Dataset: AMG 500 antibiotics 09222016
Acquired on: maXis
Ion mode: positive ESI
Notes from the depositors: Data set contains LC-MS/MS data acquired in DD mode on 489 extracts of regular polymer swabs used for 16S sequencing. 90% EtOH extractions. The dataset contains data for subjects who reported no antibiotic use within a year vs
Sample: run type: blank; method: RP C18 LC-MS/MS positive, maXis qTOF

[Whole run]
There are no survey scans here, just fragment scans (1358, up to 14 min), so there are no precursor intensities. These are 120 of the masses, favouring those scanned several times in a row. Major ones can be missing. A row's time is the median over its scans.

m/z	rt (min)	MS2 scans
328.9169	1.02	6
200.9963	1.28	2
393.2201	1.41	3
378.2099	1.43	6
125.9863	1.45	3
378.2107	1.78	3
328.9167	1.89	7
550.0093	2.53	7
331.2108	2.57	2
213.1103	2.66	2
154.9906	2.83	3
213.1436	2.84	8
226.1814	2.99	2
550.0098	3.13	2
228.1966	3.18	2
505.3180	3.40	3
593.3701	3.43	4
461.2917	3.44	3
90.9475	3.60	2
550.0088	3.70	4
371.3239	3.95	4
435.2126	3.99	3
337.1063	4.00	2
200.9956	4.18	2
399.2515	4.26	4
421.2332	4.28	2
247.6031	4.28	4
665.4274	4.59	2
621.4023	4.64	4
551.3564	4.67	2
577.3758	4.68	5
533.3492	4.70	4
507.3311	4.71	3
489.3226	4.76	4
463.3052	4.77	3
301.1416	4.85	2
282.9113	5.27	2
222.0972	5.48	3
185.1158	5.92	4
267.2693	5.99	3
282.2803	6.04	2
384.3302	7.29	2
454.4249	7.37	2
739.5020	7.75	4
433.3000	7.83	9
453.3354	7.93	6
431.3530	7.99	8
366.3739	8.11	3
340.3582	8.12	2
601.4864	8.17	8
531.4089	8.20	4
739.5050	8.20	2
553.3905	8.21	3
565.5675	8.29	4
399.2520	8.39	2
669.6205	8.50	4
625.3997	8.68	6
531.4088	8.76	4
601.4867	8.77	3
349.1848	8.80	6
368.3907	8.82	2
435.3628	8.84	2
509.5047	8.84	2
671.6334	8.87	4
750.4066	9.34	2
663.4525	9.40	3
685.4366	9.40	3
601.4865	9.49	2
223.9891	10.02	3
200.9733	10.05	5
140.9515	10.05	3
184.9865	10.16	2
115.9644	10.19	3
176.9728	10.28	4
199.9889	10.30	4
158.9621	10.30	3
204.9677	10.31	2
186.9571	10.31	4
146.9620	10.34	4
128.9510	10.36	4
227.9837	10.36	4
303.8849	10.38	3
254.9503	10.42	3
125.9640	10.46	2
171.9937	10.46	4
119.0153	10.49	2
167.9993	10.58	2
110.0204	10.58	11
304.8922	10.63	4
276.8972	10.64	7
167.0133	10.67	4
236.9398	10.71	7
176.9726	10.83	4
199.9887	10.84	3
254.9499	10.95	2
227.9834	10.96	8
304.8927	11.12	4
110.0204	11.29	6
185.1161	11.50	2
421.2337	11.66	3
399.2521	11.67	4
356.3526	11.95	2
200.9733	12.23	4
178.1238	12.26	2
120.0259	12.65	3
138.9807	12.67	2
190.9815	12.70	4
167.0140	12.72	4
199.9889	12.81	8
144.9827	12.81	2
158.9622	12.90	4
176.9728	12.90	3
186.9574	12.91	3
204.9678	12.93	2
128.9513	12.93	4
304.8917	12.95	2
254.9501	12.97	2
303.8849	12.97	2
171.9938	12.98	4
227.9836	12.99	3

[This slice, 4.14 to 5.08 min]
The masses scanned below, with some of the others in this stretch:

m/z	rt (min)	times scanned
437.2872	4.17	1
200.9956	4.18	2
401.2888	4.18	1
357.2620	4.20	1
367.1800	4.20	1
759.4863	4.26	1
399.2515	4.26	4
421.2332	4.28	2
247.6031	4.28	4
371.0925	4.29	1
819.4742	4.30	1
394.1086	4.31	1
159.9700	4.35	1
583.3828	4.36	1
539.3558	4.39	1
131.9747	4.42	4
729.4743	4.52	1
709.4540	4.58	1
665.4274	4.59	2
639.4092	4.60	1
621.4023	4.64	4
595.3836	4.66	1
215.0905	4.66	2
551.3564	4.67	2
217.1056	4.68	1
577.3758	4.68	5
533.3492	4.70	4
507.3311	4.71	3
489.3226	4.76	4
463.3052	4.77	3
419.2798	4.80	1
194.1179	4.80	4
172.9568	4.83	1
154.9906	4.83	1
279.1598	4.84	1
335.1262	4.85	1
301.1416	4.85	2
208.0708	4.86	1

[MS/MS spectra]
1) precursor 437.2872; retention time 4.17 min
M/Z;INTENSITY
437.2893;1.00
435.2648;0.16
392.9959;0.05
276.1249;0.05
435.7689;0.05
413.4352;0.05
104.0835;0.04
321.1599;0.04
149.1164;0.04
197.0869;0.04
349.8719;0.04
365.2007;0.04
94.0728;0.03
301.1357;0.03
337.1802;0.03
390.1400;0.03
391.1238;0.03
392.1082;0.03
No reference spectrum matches. Formula: undetermined.

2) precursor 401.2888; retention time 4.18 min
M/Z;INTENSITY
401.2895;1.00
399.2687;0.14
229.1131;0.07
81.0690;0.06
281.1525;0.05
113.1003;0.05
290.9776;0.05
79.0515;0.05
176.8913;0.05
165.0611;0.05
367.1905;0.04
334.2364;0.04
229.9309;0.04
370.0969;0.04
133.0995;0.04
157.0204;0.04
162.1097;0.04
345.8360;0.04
Tentative composition C20H42NaO6+. This ion alone may not settle the call.

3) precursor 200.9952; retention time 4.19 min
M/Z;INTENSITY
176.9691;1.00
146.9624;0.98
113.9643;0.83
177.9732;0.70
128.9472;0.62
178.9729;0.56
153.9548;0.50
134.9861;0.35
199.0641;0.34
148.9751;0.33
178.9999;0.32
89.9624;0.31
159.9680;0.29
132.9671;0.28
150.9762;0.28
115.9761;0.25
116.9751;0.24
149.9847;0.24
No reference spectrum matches. Formula: undetermined. Losses from the precursor: 3 H2O to 146.9624.

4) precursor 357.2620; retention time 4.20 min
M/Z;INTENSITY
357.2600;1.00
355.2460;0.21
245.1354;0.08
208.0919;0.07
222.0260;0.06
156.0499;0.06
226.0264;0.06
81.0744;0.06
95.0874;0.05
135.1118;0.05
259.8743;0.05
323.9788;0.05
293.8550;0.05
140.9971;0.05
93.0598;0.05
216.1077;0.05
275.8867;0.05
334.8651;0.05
Tentative composition C18H38NaO5+. This ion alone may not settle the call.

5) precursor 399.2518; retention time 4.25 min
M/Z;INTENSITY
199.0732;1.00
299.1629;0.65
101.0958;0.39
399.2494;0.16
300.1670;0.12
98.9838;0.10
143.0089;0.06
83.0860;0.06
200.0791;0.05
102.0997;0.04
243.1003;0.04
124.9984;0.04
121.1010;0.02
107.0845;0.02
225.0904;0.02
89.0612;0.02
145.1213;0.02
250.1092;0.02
Putatively Tri(butoxyethyl)phosphate (C18H39O7P, [M+H]+): CCCCOCCOP(=O)(OCCOCCCC)OCCOCCCC. (Organic phosphoric acids and derivatives).
Peaks: 83.0860 = C6H11+; 98.9838 = H4O4P+; 101.0958 = C6H13O+ (*CCOCCCC); 199.0732 = C6H16O5P+; 243.1003 = C8H20O6P+ (C10H20O lost); 299.1629 = C12H28O6P+ (*OP(=O)(OCCOCCCC)OCCOCCCC); 399.2494 = C18H40O7P+ precursor

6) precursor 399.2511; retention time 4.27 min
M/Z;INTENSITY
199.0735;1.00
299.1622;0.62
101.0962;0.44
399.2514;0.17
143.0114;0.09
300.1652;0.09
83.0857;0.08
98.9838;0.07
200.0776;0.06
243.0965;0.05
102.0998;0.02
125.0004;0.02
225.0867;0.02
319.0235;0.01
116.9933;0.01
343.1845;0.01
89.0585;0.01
Neutral formula C18H39O7P ([M+H]+); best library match Tri(butoxyethyl)phosphate, SMILES CCCCOCCOP(=O)(OCCOCCCC)OCCOCCCC. Isomers are not excluded. Class: Organic acids and derivatives / Organic phosphoric acids and derivatives.
Peaks: 83.0857 = C6H11+; 98.9838 = H4O4P+; 101.0962 = C6H13O+ (*CCOCCCC); 125.0004 = C2H6O4P+; 199.0735 = C6H16O5P+; 299.1622 = C12H28O6P+ (*OP(=O)(OCCOCCCC)OCCOCCCC); 399.2514 = C18H40O7P+ precursor

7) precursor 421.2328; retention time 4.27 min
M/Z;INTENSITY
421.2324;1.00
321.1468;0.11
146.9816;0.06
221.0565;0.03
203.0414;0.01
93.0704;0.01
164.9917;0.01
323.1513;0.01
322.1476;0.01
Elutes with scan 5, and together they fit one molecule, C18H39O7P, as [M+H]+ there and [M+Na]+ here. Level 2: Tri(butoxyethyl)phosphate | C18H39O7P | [M+Na]+ | CCCCOCCOP(=O)(OCCOCCCC)OCCOCCCC. (Organic acids and derivatives / Organic phosphoric acids and derivatives).
Peaks: 146.9816 = C2H5NaO4P+; 421.2324 = C18H39NaO7P+ precursor

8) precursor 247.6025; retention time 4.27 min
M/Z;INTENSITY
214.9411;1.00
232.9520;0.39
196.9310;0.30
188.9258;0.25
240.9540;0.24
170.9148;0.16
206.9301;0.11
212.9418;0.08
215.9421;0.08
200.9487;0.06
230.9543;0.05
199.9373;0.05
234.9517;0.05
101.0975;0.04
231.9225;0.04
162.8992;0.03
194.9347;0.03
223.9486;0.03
Reads as inorganic or metal-containing ion. (p = 0.80)

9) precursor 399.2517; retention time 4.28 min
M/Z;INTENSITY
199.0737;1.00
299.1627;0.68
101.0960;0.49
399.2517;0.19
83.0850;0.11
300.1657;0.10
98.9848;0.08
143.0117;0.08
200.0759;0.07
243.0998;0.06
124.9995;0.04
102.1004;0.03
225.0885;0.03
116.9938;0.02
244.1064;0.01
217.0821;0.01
C18H39O7P, seen as [M+H]+. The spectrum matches Tri(butoxyethyl)phosphate, CCCCOCCOP(=O)(OCCOCCCC)OCCOCCCC (MSI level 2). Class: Organic phosphoric acids and derivatives.
Peaks: 83.0850 = C6H11+; 98.9848 = H4O4P+; 101.0960 = C6H13O+ (*CCOCCCC); 124.9995 = C2H6O4P+; 199.0737 = C6H16O5P+; 225.0885 = C8H18O5P+ (C10H22O2 lost); 243.0998 = C8H20O6P+ (C10H20O lost); 299.1627 = C12H28O6P+ (*OP(=O)(OCCOCCCC)OCCOCCCC); 399.2517 = C18H40O7P+ precursor

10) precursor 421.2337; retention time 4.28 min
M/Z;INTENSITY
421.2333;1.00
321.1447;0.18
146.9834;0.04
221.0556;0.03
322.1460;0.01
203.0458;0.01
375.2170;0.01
Comes out with scan 5, and together they fit one molecule, C18H39O7P, as [M+H]+ there and [M+Na]+ here. So this ion is probably C18H39NaO7P+.
Candidates for C18H39O7P [M+Na]+, with the chance of each: Tri(butoxyethyl)phosphate, CCCCOCCOP(=O)(OCCOCCCC)OCCOCCCC: 17%; none of these: 83%
Peaks: 146.9834 = C4H4O4P+; 221.0556 = C6H15NaO5P+; 321.1447 = C12H27NaO6P+ (C6H12O lost); 421.2333 = C18H39NaO7P+ precursor

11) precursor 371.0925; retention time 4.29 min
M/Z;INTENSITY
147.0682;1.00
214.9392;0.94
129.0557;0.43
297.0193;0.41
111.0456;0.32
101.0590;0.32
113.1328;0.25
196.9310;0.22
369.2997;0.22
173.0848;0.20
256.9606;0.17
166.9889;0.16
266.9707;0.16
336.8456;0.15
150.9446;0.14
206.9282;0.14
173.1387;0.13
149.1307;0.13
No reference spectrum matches. Formula: undetermined.

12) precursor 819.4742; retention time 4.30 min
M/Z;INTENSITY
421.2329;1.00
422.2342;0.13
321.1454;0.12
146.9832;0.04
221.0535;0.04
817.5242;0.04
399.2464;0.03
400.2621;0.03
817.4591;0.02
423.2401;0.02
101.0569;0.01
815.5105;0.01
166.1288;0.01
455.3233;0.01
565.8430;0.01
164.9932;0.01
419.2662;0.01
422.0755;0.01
Comes out with scan 5, and together they fit one molecule, C18H39O7P, as [M+H]+ there and [2M+Na]+ here. So this ion is probably C36H78NaO14P2+.
Peaks: 146.9832 = C4H4O4P+; 221.0535 = C6H15NaO5P+

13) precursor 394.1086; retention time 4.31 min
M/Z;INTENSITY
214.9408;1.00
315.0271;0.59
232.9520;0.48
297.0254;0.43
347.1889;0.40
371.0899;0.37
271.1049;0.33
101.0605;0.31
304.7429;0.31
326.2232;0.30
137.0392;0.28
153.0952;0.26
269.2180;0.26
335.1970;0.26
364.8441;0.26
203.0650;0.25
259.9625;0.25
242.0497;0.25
Tentative composition C19H22Cl2N3O2+.

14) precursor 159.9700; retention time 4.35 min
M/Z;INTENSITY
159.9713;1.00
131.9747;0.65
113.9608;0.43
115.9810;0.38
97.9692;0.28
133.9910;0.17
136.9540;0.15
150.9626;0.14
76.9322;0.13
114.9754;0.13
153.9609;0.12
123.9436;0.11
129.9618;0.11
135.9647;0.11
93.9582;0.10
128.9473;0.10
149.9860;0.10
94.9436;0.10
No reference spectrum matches. Formula: undetermined. Losses from the precursor: CO to 131.9747, CO2 to 115.9810.

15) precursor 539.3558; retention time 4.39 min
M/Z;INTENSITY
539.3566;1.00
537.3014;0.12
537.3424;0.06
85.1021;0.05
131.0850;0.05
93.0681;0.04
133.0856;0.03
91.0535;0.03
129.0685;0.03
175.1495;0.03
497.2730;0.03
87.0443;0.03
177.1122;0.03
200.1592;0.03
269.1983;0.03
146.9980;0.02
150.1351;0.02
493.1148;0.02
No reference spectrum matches. Formula: undetermined.

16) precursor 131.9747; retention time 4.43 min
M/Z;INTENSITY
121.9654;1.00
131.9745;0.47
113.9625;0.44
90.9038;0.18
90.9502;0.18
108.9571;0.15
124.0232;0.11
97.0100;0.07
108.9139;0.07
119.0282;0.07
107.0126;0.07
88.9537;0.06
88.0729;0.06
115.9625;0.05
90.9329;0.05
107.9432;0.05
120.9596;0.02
Likely iron adduct ion: FeC2H6NO2+. (p = 0.97)

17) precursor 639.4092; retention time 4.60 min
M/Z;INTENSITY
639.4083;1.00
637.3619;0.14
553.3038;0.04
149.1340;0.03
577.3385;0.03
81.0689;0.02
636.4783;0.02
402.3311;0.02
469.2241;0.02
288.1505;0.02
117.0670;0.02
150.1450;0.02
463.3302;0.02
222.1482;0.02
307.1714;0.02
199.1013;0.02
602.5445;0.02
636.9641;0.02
Tentative composition C33H60NaO10+. This scan alone may not settle the call.

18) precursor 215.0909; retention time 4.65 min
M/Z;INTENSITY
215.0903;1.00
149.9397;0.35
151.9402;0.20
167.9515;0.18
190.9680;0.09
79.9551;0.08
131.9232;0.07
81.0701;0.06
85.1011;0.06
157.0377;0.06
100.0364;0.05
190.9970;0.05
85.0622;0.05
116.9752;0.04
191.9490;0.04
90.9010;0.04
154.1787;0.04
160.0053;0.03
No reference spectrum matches. Formula: undetermined.

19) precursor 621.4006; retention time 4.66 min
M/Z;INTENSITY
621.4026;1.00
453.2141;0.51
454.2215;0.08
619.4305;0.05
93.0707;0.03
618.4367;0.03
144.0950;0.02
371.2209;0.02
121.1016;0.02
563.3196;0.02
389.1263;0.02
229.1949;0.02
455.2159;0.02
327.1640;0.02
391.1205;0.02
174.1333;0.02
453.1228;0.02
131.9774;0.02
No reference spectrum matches. Tentative formulas, best first: C35H57O9+ 0.36.

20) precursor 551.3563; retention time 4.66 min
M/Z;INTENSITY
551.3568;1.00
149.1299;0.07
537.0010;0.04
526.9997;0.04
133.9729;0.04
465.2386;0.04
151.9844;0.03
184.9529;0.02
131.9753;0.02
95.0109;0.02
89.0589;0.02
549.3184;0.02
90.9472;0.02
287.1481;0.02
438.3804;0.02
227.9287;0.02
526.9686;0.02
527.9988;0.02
Tentative composition C31H51O8+. This scan alone may not settle the call.

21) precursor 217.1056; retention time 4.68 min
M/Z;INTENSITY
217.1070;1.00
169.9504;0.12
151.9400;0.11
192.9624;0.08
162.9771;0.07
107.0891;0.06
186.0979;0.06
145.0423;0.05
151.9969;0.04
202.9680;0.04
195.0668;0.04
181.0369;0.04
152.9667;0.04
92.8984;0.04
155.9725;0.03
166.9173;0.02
Tentative composition C10H17O5+. May be an in-source fragment.

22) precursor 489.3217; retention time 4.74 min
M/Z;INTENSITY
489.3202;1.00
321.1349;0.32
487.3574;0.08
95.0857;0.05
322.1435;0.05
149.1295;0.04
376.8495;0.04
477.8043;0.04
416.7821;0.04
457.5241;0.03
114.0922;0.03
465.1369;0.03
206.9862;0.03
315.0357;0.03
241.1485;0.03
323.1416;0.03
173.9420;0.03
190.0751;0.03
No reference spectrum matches. Formula: undetermined.

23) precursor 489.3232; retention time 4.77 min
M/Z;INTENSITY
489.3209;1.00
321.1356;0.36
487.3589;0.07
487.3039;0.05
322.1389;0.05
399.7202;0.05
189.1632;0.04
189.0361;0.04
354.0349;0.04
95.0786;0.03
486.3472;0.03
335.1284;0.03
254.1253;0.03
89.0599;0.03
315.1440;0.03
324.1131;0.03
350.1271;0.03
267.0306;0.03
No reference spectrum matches. Formula: undetermined.

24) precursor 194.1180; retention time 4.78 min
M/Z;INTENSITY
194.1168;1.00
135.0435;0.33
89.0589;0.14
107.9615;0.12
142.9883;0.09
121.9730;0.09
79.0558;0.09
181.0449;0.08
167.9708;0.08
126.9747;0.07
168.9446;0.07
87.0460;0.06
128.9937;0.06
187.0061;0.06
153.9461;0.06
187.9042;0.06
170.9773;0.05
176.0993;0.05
Tentative composition C11H16NO2+.

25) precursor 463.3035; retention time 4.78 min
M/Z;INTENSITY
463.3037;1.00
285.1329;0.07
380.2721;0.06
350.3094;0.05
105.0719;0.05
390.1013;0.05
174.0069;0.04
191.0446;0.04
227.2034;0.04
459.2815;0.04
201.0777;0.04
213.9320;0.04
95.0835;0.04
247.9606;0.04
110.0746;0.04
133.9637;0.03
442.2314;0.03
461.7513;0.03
The ion is C25H44NaO6+. This ion alone may not settle the call.

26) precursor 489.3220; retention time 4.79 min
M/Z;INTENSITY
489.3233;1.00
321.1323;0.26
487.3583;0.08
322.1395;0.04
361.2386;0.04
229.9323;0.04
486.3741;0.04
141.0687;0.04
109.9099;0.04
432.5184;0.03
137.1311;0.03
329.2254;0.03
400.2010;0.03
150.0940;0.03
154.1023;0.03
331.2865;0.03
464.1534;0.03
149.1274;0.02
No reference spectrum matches. Formula: undetermined.

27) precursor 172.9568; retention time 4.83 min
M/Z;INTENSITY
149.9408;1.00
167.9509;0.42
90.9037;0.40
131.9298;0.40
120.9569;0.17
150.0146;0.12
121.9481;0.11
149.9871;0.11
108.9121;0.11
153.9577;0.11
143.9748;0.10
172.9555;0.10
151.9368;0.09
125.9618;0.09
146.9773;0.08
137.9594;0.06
Reads as inorganic or metal-containing ion. (p = 0.80)

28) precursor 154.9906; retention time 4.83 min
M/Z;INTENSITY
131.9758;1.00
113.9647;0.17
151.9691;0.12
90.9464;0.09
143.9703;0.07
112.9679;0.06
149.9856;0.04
Reads as inorganic or metal-containing ion. (p = 0.80)

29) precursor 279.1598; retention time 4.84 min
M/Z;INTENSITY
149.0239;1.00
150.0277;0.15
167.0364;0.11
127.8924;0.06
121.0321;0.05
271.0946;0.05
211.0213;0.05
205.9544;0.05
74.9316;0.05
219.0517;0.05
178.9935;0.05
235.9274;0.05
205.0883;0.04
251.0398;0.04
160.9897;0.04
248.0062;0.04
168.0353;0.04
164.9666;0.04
C16H23O4+; most likely C16H22O4 as [M+H]+. No structure assigned. (p = 0.83). Class: Benzene and substituted derivatives.
Peaks: 149.0239 = C8H5O3+ (C8H18O lost)

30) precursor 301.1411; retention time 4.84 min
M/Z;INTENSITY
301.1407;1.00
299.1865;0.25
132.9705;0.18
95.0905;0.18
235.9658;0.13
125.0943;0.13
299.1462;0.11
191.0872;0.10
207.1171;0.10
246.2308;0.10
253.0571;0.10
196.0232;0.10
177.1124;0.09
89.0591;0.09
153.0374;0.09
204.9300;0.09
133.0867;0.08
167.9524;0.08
Appears at about the same time as scan 29, and together they fit one molecule, C16H22O4, as [M+H]+ there and [M+Na]+ here. So this ion is probably C16H22NaO4+.

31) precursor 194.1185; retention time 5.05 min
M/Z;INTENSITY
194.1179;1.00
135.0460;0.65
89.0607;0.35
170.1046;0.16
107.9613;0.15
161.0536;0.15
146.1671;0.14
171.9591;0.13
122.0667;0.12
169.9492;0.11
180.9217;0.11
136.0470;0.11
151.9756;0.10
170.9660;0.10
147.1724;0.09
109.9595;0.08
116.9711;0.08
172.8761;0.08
Tentative composition C11H16NO2+. This scan alone may not settle the call. Some main peaks are unassigned, so the spectrum may be mixed.

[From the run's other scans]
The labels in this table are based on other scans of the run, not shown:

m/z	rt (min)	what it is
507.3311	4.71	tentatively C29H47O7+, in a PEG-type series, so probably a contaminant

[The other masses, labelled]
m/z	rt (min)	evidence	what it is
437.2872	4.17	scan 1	no label
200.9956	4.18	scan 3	no label
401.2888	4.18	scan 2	tentatively C20H42NaO6+
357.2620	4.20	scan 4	tentatively C18H38NaO5+
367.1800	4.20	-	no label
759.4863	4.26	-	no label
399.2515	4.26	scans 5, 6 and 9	putatively Tri(butoxyethyl)phosphate, C18H39O7P [M+H]+, usually a lab contaminant
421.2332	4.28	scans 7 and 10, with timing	probably [M+Na]+ of the molecule that gives 399.2515 (putatively Tri(butoxyethyl)phosphate), usually a lab contaminant
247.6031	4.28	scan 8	probably an inorganic or metal-containing ion
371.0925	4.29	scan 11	no label
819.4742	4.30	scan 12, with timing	probably [2M+Na]+ of the molecule that gives 399.2515 (putatively Tri(butoxyethyl)phosphate), usually a lab contaminant
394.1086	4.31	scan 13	tentatively C19H22Cl2N3O2+
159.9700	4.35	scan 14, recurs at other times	no label (perhaps background, or a peak's tail)
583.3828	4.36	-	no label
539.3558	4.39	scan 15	no label
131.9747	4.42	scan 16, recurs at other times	probably an iron adduct ion (perhaps background, or a peak's tail)
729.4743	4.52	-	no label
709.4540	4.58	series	probably a PEG-type polymer or detergent, in a series 44.026 Da apart in neutral mass
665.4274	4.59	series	probably a PEG-type polymer or detergent, in a series 44.026 Da apart in neutral mass
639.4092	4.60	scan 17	tentatively C33H60NaO10+, in a PEG-type series, so probably a contaminant
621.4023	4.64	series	probably a PEG-type polymer or detergent, in a series 44.026 Da apart in neutral mass
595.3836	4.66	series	probably a PEG-type polymer or detergent, in a series 44.026 Da apart in neutral mass
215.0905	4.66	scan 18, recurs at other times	no label (perhaps background, or a peak's tail)
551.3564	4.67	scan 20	tentatively C31H51O8+, in a PEG-type series, so probably a contaminant
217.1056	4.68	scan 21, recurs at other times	tentatively C10H17O5+ (perhaps background, or a peak's tail)
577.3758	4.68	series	probably a PEG-type polymer or detergent, in a series 44.026 Da apart in neutral mass
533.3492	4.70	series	probably a PEG-type polymer or detergent, in a series 44.026 Da apart in neutral mass
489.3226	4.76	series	probably a PEG-type polymer or detergent, in a series 44.026 Da apart in neutral mass
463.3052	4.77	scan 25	probably C25H44NaO6+, in a PEG-type series, so probably a contaminant
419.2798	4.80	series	probably a PEG-type polymer or detergent, in a series 44.026 Da apart in neutral mass
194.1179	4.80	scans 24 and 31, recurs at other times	tentatively C11H16NO2+ (perhaps background, or a peak's tail)
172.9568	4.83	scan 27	probably an inorganic or metal-containing ion
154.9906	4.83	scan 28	probably an inorganic or metal-containing ion
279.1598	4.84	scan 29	probably C16H22O4 [M+H]+
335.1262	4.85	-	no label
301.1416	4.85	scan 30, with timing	probably [M+Na]+ of the molecule that gives 279.1598 (C16H22O4)
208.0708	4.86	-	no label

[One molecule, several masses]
- At 4.26 min, 3 masses probably come from one molecule, putatively Tri(butoxyethyl)phosphate (C18H39O7P), usually a lab contaminant: 399.2515 [M+H]+, 421.2332 [M+Na]+ and 819.4742 [2M+Na]+.
- At 4.84 min, 2 masses probably come from one molecule, C16H22O4: 279.1598 [M+H]+ and 301.1416 [M+Na]+.